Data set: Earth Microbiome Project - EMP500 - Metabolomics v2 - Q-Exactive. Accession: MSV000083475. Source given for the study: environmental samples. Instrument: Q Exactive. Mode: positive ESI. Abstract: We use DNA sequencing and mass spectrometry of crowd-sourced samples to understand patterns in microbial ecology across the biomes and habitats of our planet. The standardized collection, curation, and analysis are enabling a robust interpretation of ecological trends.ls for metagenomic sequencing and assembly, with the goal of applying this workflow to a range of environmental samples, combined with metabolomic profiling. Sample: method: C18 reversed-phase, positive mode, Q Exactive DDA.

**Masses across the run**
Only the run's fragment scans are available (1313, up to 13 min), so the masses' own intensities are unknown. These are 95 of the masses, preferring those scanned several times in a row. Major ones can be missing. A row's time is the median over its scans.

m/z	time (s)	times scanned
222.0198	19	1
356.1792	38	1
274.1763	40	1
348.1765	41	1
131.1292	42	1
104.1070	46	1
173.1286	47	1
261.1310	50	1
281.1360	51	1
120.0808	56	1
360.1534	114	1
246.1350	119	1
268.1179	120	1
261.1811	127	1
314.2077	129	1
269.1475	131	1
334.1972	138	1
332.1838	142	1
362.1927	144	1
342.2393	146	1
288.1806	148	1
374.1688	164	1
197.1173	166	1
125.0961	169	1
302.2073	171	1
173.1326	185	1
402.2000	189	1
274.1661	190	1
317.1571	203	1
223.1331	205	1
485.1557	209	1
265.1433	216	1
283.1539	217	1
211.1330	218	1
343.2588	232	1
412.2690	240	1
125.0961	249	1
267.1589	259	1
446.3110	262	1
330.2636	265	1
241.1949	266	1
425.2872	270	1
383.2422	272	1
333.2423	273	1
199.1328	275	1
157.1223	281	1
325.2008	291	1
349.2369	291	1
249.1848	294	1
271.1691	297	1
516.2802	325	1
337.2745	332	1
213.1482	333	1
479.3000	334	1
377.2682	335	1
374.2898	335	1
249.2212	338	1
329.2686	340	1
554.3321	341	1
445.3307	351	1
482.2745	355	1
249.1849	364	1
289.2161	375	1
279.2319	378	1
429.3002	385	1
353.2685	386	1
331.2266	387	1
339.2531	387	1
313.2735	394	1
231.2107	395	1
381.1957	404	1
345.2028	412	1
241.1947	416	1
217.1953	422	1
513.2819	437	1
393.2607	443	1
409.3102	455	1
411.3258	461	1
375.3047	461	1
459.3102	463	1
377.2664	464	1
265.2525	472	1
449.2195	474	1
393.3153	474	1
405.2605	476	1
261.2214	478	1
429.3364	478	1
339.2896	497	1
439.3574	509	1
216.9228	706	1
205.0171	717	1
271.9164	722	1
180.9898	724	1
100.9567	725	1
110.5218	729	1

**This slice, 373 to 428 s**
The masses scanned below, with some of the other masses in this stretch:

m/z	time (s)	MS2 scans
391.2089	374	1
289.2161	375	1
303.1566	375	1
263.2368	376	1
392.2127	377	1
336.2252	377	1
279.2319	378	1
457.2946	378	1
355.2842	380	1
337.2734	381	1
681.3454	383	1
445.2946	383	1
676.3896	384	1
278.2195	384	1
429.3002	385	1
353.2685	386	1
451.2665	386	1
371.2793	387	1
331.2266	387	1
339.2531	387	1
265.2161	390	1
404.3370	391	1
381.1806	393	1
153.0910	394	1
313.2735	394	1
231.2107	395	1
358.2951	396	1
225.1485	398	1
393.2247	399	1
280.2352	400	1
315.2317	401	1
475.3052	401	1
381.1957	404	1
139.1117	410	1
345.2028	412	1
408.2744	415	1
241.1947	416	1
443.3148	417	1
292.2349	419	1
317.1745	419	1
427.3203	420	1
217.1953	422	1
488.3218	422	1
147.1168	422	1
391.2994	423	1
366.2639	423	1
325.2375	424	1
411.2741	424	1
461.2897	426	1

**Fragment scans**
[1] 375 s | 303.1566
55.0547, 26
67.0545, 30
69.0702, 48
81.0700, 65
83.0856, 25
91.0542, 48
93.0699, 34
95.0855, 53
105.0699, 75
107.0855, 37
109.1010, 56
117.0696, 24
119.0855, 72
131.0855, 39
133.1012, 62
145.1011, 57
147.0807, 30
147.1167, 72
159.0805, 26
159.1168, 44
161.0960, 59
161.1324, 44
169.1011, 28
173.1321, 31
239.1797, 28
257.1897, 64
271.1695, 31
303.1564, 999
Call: Tentative composition C16H24NaO4+. (p = 0.75).
Peak formulas, by exact mass:
m/z 55.0547 C4H7+
m/z 67.0545 C5H7+
m/z 69.0702 C5H9+
m/z 81.0700 C6H9+
m/z 83.0856 C6H11+
m/z 91.0542 C7H7+
m/z 93.0699 C7H9+
m/z 95.0855 C7H11+
m/z 105.0699 C8H9+
m/z 107.0855 C8H11+
m/z 109.1010 C8H13+
m/z 117.0696 C9H9+
m/z 119.0855 C9H11+
m/z 131.0855 C10H11+
m/z 145.1011 C11H13+
m/z 147.0807 C10H11O+
m/z 159.0805 C11H11O+
m/z 159.1168 C12H15+
m/z 161.0960 C11H13O+
m/z 161.1324 C12H17+
m/z 169.1011 C13H13+
m/z 173.1321 C13H17+
m/z 303.1564 C16H24NaO4+ (precursor)

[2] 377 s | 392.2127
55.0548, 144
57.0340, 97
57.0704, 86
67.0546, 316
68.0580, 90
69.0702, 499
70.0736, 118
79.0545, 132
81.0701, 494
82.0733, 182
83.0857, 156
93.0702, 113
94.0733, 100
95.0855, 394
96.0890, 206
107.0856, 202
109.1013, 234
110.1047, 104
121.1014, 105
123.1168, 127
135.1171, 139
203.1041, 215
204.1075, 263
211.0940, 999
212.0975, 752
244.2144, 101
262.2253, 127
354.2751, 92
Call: Ion C20H32NaO6+, likely [M+Na]+ of C20H32O6; structure open. The selected precursor is its M+1 isotope peak. (p = 0.89)

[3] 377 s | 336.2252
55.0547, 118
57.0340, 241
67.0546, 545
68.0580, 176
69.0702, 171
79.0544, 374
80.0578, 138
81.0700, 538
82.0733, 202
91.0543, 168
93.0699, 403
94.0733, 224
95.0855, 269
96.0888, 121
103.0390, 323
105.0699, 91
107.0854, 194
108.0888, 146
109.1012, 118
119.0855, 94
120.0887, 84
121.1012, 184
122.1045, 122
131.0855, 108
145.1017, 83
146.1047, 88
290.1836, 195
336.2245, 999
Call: Tentative composition C20H31O4+. The selected precursor is its M+1 isotope peak. (p = 0.60)

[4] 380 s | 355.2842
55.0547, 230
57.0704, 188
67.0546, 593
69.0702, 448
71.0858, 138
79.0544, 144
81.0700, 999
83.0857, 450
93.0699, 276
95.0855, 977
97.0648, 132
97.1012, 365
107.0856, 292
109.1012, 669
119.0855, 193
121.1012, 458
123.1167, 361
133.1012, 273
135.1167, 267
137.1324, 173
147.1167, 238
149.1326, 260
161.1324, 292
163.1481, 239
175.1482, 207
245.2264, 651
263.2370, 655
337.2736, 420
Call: Ion C21H39O4+, likely [M+H]+ of C21H38O4; structure open. (p = 0.97).
Peak formulas, by exact mass:
m/z 55.0547 C4H7+
m/z 57.0704 C4H9+
m/z 67.0546 C5H7+
m/z 69.0702 C5H9+
m/z 71.0858 C5H11+
m/z 79.0544 C6H7+
m/z 81.0700 C6H9+
m/z 83.0857 C6H11+
m/z 93.0699 C7H9+
m/z 95.0855 C7H11+
m/z 97.0648 C6H9O+
m/z 97.1012 C7H13+
m/z 107.0856 C8H11+
m/z 109.1012 C8H13+
m/z 119.0855 C9H11+
m/z 123.1167 C9H15+
m/z 137.1324 C10H17+
m/z 149.1326 C11H17+
m/z 161.1324 C12H17+
m/z 163.1481 C12H19+
m/z 175.1482 C13H19+
m/z 245.2264 C18H29+
m/z 263.2370 C18H31O+
m/z 337.2736 C21H37O3+

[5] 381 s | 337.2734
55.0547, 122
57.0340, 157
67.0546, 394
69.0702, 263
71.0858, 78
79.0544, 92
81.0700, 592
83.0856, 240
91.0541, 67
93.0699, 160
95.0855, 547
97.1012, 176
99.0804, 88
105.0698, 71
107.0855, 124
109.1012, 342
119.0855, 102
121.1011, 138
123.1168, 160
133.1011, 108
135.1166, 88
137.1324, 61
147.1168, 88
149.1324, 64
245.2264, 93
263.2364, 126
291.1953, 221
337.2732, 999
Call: Comes out with scan 4, and the two masses fit one molecule, C21H38O4, as [M+H]+ there and [M+H-H2O]+ here. Tentatively the lipid MG 18:2 (C21H38O4, [M+H-H2O]+). (p = 0.70).
Peak formulas, by exact mass:
m/z 55.0547 C4H7+
m/z 57.0340 C3H5O+
m/z 67.0546 C5H7+
m/z 69.0702 C5H9+
m/z 71.0858 C5H11+
m/z 79.0544 C6H7+
m/z 81.0700 C6H9+
m/z 83.0856 C6H11+
m/z 91.0541 C7H7+
m/z 93.0699 C7H9+
m/z 95.0855 C7H11+
m/z 97.1012 C7H13+
m/z 99.0804 C6H11O+
m/z 105.0698 C8H9+
m/z 107.0855 C8H11+
m/z 109.1012 C8H13+
m/z 119.0855 C9H11+
m/z 123.1168 C9H15+
m/z 137.1324 C10H17+
m/z 149.1324 C11H17+
m/z 245.2264 C18H29+
m/z 263.2364 C18H31O+
m/z 337.2732 C21H37O3+ (precursor)

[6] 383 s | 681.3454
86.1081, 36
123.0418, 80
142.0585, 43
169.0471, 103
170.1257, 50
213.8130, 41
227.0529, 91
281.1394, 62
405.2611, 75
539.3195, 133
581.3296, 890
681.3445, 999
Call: Ion C33H54NaO13+, likely [M+Na]+ of C33H54O13; structure open. (p = 0.88).
Peak formulas, by exact mass:
m/z 123.0418 C5H8NaO2+
m/z 169.0471 C6H10NaO4+
m/z 227.0529 C8H12NaO6+
m/z 405.2611 C22H38NaO5+
m/z 539.3195 C27H48NaO9+
m/z 581.3296 C29H50NaO10+
m/z 681.3445 C33H54NaO13+ (precursor)

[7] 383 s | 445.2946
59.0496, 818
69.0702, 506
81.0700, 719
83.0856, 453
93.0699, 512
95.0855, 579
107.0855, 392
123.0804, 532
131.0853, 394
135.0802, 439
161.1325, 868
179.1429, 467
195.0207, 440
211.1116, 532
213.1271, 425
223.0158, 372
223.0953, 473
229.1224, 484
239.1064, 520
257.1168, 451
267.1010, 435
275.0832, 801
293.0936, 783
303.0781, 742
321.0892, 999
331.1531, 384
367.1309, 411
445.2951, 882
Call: Tentative composition C27H41O5+. (p = 0.78).
Chance of each structure for C27H40O5 [M+H]+:
scalarin, CC(=O)OC1CC2C3(C)CCCC(C)(C)C3CCC2(C)C2CC=C3C(=O)OC(O)C3C12C (0.15)
12-O-acetyl-16-O-deacetyl-16-epi-scalarobutenolide, CC(=O)OC1CC2C3(C)CCCC(C)(C)C3CCC2(C)C2CC(O)C3=CC(=O)OC3C12C (0.07)
other (0.78)
Peak formulas, by exact mass:
m/z 59.0496 C3H7O+
m/z 69.0702 C5H9+
m/z 81.0700 C6H9+
m/z 83.0856 C6H11+
m/z 93.0699 C7H9+
m/z 95.0855 C7H11+
m/z 107.0855 C8H11+
m/z 123.0804 C8H11O+
m/z 131.0853 C10H11+
m/z 135.0802 C9H11O+
m/z 161.1325 C12H17+
m/z 179.1429 C12H19O+
m/z 211.1116 C15H15O+
m/z 213.1271 C15H17O+
m/z 229.1224 C15H17O2+
m/z 239.1064 C16H15O2+
m/z 257.1168 C16H17O3+
m/z 331.1531 C19H23O5+
m/z 445.2951 C27H41O5+ (precursor)

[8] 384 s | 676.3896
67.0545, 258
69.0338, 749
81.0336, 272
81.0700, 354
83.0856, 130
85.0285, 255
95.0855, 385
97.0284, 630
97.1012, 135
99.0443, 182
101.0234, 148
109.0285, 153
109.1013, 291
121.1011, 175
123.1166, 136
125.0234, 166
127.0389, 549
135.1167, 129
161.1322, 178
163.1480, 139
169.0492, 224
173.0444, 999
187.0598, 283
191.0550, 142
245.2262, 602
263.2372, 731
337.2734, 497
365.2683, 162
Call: Comes out with scan 6, and together they fit one molecule, C33H54O13, as [M+Na]+ there and [M+NH4]+ here. That would make the ion C33H58NO13+.
Peak formulas, by exact mass:
m/z 67.0545 C5H7+
m/z 69.0338 C4H5O+
m/z 81.0336 C5H5O+
m/z 81.0700 C6H9+
m/z 83.0856 C6H11+
m/z 85.0285 C4H5O2+
m/z 95.0855 C7H11+
m/z 97.0284 C5H5O2+
m/z 97.1012 C7H13+
m/z 99.0443 C5H7O2+
m/z 101.0234 C4H5O3+
m/z 109.0285 C6H5O2+
m/z 109.1013 C8H13+
m/z 123.1166 C9H15+
m/z 125.0234 C6H5O3+
m/z 127.0389 C6H7O3+
m/z 161.1322 C12H17+
m/z 163.1480 C12H19+
m/z 169.0492 C8H9O4+
m/z 173.0444 C7H9O5+
m/z 187.0598 C8H11O5+
m/z 191.0550 C7H11O6+
m/z 245.2262 C18H29+
m/z 263.2372 C18H31O+
m/z 337.2734 C21H37O3+
m/z 365.2683 C22H37O4+

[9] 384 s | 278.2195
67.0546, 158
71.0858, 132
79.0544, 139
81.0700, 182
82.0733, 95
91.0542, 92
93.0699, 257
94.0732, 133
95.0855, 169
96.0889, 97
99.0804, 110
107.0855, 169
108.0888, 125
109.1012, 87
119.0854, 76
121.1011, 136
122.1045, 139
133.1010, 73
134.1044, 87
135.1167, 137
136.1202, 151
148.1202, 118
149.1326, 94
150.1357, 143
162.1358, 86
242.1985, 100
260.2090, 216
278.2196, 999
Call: The ion is C18H29O2+. The selected precursor is its M+1 isotope peak. (p = 0.98)

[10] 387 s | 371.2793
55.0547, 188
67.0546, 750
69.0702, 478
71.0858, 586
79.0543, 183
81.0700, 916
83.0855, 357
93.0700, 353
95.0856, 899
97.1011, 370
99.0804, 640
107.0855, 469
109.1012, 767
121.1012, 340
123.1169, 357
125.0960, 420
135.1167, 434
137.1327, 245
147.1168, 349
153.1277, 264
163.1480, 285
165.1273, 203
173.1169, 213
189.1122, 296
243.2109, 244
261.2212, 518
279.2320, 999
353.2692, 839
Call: Ion C21H39O5+, likely [M+H]+ of C21H38O5; structure open. (p = 0.70).
Peak formulas, by exact mass:
m/z 55.0547 C4H7+
m/z 67.0546 C5H7+
m/z 69.0702 C5H9+
m/z 71.0858 C5H11+
m/z 79.0543 C6H7+
m/z 81.0700 C6H9+
m/z 83.0855 C6H11+
m/z 93.0700 C7H9+
m/z 95.0856 C7H11+
m/z 97.1011 C7H13+
m/z 99.0804 C6H11O+
m/z 107.0855 C8H11+
m/z 109.1012 C8H13+
m/z 123.1169 C9H15+
m/z 125.0960 C8H13O+
m/z 137.1327 C10H17+
m/z 153.1277 C10H17O+
m/z 163.1480 C12H19+
m/z 165.1273 C11H17O+
m/z 173.1169 C9H17O3+
m/z 189.1122 C9H17O4+
m/z 243.2109 C18H27+
m/z 261.2212 C18H29O+
m/z 279.2320 C18H31O2+
m/z 353.2692 C21H37O4+

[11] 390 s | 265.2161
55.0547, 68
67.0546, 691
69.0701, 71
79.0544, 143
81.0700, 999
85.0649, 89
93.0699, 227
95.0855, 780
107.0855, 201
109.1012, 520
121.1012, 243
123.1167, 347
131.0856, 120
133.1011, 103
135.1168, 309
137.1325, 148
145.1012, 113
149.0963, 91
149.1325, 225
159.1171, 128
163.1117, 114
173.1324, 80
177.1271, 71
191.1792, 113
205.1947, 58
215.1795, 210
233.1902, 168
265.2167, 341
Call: Tentatively the lipid FA 16:3 methyl ester (C17H28O2, [M+H]+). (p = 0.59).
Peak formulas, by exact mass:
m/z 55.0547 C4H7+
m/z 67.0546 C5H7+
m/z 69.0701 C5H9+
m/z 79.0544 C6H7+
m/z 81.0700 C6H9+
m/z 85.0649 C5H9O+
m/z 93.0699 C7H9+
m/z 95.0855 C7H11+
m/z 107.0855 C8H11+
m/z 109.1012 C8H13+
m/z 123.1167 C9H15+
m/z 131.0856 C10H11+
m/z 137.1325 C10H17+
m/z 145.1012 C11H13+
m/z 149.0963 C10H13O+
m/z 149.1325 C11H17+
m/z 163.1117 C11H15O+
m/z 177.1271 C12H17O+
m/z 191.1792 C14H23+
m/z 205.1947 C15H25+
m/z 215.1795 C16H23+
m/z 233.1902 C16H25O+
m/z 265.2167 C17H29O2+ (precursor)

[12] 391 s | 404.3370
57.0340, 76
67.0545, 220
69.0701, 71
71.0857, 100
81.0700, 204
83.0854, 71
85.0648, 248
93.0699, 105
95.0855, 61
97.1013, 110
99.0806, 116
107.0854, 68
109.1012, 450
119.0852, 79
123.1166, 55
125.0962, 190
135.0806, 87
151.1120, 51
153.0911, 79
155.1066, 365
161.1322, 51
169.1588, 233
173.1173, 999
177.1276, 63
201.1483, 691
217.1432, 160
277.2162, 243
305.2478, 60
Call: Ion C22H46NO5+, likely [M+NH4]+ of C22H42O5; structure open. (p = 0.90).
Peak formulas, by exact mass:
m/z 57.0340 C3H5O+
m/z 67.0545 C5H7+
m/z 69.0701 C5H9+
m/z 71.0857 C5H11+
m/z 81.0700 C6H9+
m/z 83.0854 C6H11+
m/z 85.0648 C5H9O+
m/z 93.0699 C7H9+
m/z 95.0855 C7H11+
m/z 97.1013 C7H13+
m/z 99.0806 C6H11O+
m/z 107.0854 C8H11+
m/z 109.1012 C8H13+
m/z 119.0852 C9H11+
m/z 123.1166 C9H15+
m/z 125.0962 C8H13O+
m/z 135.0806 C9H11O+
m/z 151.1120 C10H15O+
m/z 153.0911 C9H13O2+
m/z 155.1066 C9H15O2+
m/z 161.1322 C12H17+
m/z 169.1588 C11H21O+
m/z 173.1173 C9H17O3+
m/z 177.1276 C12H17O+
m/z 201.1483 C11H21O3+
m/z 217.1432 C11H21O4+
m/z 305.2478 C20H33O2+

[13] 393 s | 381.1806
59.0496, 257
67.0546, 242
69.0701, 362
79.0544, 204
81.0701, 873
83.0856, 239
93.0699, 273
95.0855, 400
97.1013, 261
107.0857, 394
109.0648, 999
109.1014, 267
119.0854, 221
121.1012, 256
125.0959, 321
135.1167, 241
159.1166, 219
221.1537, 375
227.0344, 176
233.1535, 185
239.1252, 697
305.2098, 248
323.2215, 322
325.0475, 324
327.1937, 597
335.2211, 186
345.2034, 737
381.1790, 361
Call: Ion C19H31ClNaO4+, likely [M+Na]+ of C19H31ClO4; structure open. (p = 0.90).
Peak formulas, by exact mass:
m/z 59.0496 C3H7O+
m/z 67.0546 C5H7+
m/z 69.0701 C5H9+
m/z 79.0544 C6H7+
m/z 81.0701 C6H9+
m/z 83.0856 C6H11+
m/z 93.0699 C7H9+
m/z 95.0855 C7H11+
m/z 97.1013 C7H13+
m/z 107.0857 C8H11+
m/z 109.0648 C7H9O+
m/z 109.1014 C8H13+
m/z 119.0854 C9H11+
m/z 125.0959 C8H13O+
m/z 159.1166 C12H15+
m/z 221.1537 C14H21O2+
m/z 233.1535 C15H21O2+
m/z 239.1252 C11H20NaO4+
m/z 323.2215 C19H31O4+
m/z 345.2034 C19H30NaO4+
m/z 381.1790 C19H31ClNaO4+ (precursor)

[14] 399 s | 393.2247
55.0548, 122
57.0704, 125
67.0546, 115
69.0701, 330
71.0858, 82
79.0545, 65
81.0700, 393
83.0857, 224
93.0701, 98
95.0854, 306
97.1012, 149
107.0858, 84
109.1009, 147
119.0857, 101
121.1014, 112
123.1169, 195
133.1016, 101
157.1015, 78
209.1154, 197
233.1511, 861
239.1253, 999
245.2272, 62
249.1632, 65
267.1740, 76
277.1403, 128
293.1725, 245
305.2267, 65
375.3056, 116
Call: Tentative composition C20H34NaO6+. This ion alone may not settle the call. (p = 0.86).
Peak formulas, by exact mass:
m/z 55.0548 C4H7+
m/z 57.0704 C4H9+
m/z 67.0546 C5H7+
m/z 69.0701 C5H9+
m/z 71.0858 C5H11+
m/z 79.0545 C6H7+
m/z 81.0700 C6H9+
m/z 83.0857 C6H11+
m/z 93.0701 C7H9+
m/z 95.0854 C7H11+
m/z 97.1012 C7H13+
m/z 107.0858 C8H11+
m/z 109.1009 C8H13+
m/z 119.0857 C9H11+
m/z 123.1169 C9H15+
m/z 157.1015 C12H13+
m/z 209.1154 C10H18NaO3+
m/z 233.1511 C13H22NaO2+
m/z 239.1253 C11H20NaO4+
m/z 245.2272 C18H29+
m/z 249.1632 C19H21+
m/z 267.1740 C19H23O+
m/z 277.1403 C14H22NaO4+
m/z 293.1725 C15H26NaO4+

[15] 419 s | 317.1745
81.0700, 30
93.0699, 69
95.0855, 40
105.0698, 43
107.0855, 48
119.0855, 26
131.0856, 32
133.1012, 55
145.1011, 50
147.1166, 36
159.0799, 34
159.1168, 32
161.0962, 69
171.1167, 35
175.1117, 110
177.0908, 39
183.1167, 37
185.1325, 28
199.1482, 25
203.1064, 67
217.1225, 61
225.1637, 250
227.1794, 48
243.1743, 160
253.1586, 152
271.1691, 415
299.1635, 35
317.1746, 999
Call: Level 3: related to the [M+H]+ ion of Gibberellin A12, C=C1CC23CC1CCC2C1(C)CCCC(C)(C(=O)O)C1C3C(=O)O, with -CH4 (-16.0313 Da). (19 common, 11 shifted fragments) That gives C19H24O4 ([M+H]+). The formula is firmer than the structure.
Peak formulas, by exact mass:
m/z 81.0700 C6H9+
m/z 93.0699 C7H9+
m/z 95.0855 C7H11+
m/z 105.0698 C8H9+
m/z 107.0855 C8H11+
m/z 119.0855 C9H11+
m/z 131.0856 C10H11+
m/z 145.1011 C11H13+
m/z 159.1168 C12H15+
m/z 171.1167 C13H15+
m/z 177.0908 C11H13O2+
m/z 183.1167 C14H15+
m/z 185.1325 C14H17+
m/z 199.1482 C15H19+
m/z 203.1064 C13H15O2+
m/z 217.1225 C14H17O2+
m/z 225.1637 C17H21+
m/z 227.1794 C17H23+
m/z 243.1743 C17H23O+
m/z 253.1586 C18H21O+
m/z 271.1691 C18H23O2+
m/z 299.1635 C19H23O3+
m/z 317.1746 C19H25O4+ (precursor)

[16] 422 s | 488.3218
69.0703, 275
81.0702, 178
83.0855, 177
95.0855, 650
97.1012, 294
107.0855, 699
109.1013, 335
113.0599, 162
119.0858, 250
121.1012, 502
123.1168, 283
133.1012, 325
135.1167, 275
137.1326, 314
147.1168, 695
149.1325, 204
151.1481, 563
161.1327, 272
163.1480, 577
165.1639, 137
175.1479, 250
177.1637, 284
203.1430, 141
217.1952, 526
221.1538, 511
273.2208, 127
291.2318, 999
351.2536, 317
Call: Ion C25H46NO8+, likely [M+NH4]+ of C25H42O8; structure open. (p = 0.99).
Peak formulas, by exact mass:
m/z 69.0703 C5H9+
m/z 81.0702 C6H9+
m/z 83.0855 C6H11+
m/z 95.0855 C7H11+
m/z 97.1012 C7H13+
m/z 107.0855 C8H11+
m/z 109.1013 C8H13+
m/z 113.0599 C6H9O2+
m/z 119.0858 C9H11+
m/z 123.1168 C9H15+
m/z 137.1326 C10H17+
m/z 149.1325 C11H17+
m/z 151.1481 C11H19+
m/z 161.1327 C12H17+
m/z 163.1480 C12H19+
m/z 165.1639 C12H21+
m/z 175.1479 C13H19+
m/z 177.1637 C13H21+
m/z 203.1430 C14H19O+
m/z 217.1952 C16H25+
m/z 221.1538 C14H21O2+
m/z 291.2318 C19H31O2+
m/z 351.2536 C21H35O4+

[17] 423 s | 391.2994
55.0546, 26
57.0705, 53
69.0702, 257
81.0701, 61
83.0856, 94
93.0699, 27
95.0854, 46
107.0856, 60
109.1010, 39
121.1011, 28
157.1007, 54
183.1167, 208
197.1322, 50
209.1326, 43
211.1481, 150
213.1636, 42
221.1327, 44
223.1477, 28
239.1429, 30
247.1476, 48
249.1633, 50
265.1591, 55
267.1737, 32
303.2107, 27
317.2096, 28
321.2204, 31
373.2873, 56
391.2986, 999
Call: The ion is C28H39O+. (p = 0.92).
Peak formulas, by exact mass:
m/z 55.0546 C4H7+
m/z 57.0705 C4H9+
m/z 69.0702 C5H9+
m/z 81.0701 C6H9+
m/z 83.0856 C6H11+
m/z 93.0699 C7H9+
m/z 95.0854 C7H11+
m/z 107.0856 C8H11+
m/z 109.1010 C8H13+
m/z 157.1007 C12H13+
m/z 183.1167 C14H15+
m/z 197.1322 C15H17+
m/z 209.1326 C16H17+
m/z 211.1481 C16H19+
m/z 213.1636 C16H21+
m/z 221.1327 C17H17+
m/z 223.1477 C17H19+
m/z 239.1429 C17H19O+
m/z 247.1476 C19H19+
m/z 249.1633 C19H21+
m/z 265.1591 C19H21O+
m/z 267.1737 C19H23O+
m/z 303.2107 C23H27+
m/z 321.2204 C23H29O+
m/z 391.2986 C28H39O+ (precursor)

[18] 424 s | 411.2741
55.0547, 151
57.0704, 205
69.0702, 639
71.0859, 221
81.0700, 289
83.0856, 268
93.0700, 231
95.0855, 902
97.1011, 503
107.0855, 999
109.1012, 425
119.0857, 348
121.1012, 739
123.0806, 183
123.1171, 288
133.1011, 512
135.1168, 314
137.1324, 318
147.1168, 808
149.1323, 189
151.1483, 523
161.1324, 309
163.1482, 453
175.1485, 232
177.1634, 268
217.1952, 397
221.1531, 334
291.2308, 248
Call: Tentative composition C23H39O6+. This ion alone may not settle the call. (p = 0.76).
Peak formulas, by exact mass:
m/z 55.0547 C4H7+
m/z 57.0704 C4H9+
m/z 69.0702 C5H9+
m/z 71.0859 C5H11+
m/z 81.0700 C6H9+
m/z 83.0856 C6H11+
m/z 93.0700 C7H9+
m/z 95.0855 C7H11+
m/z 97.1011 C7H13+
m/z 107.0855 C8H11+
m/z 109.1012 C8H13+
m/z 119.0857 C9H11+
m/z 123.0806 C8H11O+
m/z 123.1171 C9H15+
m/z 137.1324 C10H17+
m/z 149.1323 C11H17+
m/z 151.1483 C11H19+
m/z 161.1324 C12H17+
m/z 163.1482 C12H19+
m/z 175.1485 C13H19+
m/z 177.1634 C13H21+
m/z 217.1952 C16H25+
m/z 221.1531 C14H21O2+
m/z 291.2308 C19H31O2+

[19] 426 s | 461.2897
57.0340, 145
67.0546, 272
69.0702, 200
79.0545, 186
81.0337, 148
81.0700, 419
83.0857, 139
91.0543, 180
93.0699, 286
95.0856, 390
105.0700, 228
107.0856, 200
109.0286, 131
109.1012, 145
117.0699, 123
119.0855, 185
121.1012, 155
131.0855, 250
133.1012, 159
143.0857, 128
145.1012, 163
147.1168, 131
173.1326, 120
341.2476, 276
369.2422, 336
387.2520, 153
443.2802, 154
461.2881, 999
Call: The ion is C27H41O6+. (p = 0.99).
Peak formulas, by exact mass:
m/z 57.0340 C3H5O+
m/z 67.0546 C5H7+
m/z 69.0702 C5H9+
m/z 79.0545 C6H7+
m/z 81.0337 C5H5O+
m/z 81.0700 C6H9+
m/z 83.0857 C6H11+
m/z 91.0543 C7H7+
m/z 93.0699 C7H9+
m/z 95.0856 C7H11+
m/z 105.0700 C8H9+
m/z 107.0856 C8H11+
m/z 109.0286 C6H5O2+
m/z 109.1012 C8H13+
m/z 117.0699 C9H9+
m/z 119.0855 C9H11+
m/z 131.0855 C10H11+
m/z 143.0857 C11H11+
m/z 145.1012 C11H13+
m/z 173.1326 C13H17+
m/z 341.2476 C23H33O2+
m/z 369.2422 C24H33O3+
m/z 387.2520 C24H35O4+
m/z 443.2802 C27H39O5+
m/z 461.2881 C27H41O6+ (precursor)

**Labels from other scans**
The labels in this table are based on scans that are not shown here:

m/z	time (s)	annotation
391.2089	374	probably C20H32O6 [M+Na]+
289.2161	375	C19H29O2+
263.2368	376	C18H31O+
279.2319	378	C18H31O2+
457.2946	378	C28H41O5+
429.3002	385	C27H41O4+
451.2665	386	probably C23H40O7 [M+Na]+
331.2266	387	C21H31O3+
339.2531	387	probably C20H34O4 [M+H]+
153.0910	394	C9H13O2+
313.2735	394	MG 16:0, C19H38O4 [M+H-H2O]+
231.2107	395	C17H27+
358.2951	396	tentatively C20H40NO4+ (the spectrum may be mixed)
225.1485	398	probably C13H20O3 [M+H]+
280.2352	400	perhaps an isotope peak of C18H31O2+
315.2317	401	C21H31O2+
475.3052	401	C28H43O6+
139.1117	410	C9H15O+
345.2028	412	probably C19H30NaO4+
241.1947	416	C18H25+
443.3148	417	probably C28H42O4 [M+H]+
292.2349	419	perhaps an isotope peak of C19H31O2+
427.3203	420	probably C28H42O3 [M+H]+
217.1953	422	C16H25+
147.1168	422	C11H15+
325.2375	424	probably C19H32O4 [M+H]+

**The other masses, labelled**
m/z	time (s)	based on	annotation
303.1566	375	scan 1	tentatively C16H24NaO4+
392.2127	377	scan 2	perhaps an isotope peak of C20H32NaO6+
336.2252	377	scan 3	perhaps an isotope peak of C20H31O4+
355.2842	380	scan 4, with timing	probably [M+H]+ of the molecule that gives 337.2734 (tentatively MG 18:2)
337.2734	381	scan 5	tentatively MG 18:2, C21H38O4 [M+H-H2O]+
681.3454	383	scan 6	probably C33H54O13 [M+Na]+
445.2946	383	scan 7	tentatively C27H41O5+
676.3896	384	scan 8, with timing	probably [M+NH4]+ of the molecule that gives 681.3454 (C33H54O13)
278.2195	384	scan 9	perhaps an isotope peak of C18H29O2+
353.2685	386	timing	probably [M+H-H2O]+ of the molecule that gives 371.2793 (C21H38O5)
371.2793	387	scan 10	probably C21H38O5 [M+H]+
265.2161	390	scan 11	tentatively FA 16:3 methyl ester, C17H28O2 [M+H]+
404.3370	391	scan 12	probably C22H42O5 [M+NH4]+
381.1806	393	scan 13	probably C19H31ClO4 [M+Na]+
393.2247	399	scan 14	tentatively C20H34NaO6+
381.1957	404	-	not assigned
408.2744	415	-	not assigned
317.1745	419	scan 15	probably C19H24O4 [M+H]+
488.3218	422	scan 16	probably C25H42O8 [M+NH4]+
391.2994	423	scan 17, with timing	probably [M+H-2H2O]+ of the molecule that gives 427.3203 (C28H42O3)
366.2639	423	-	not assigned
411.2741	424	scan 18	tentatively C23H39O6+
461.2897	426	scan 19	C27H41O6+

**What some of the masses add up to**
- At 381 s, 2 masses probably come from one molecule, tentatively MG 18:2 (C21H38O4): 337.2734 [M+H-H2O]+ and 355.2842 [M+H]+.
- At 383 s, 2 masses probably come from one molecule, C33H54O13: 681.3454 [M+Na]+ and 676.3896 [M+NH4]+.
- At 387 s, 2 masses probably come from one molecule, C21H38O5: 371.2793 [M+H]+ and 353.2685 [M+H-H2O]+.
- At 420 s, 2 masses probably come from one molecule, C28H42O3: 427.3203 [M+H]+ and 391.2994 [M+H-2H2O]+.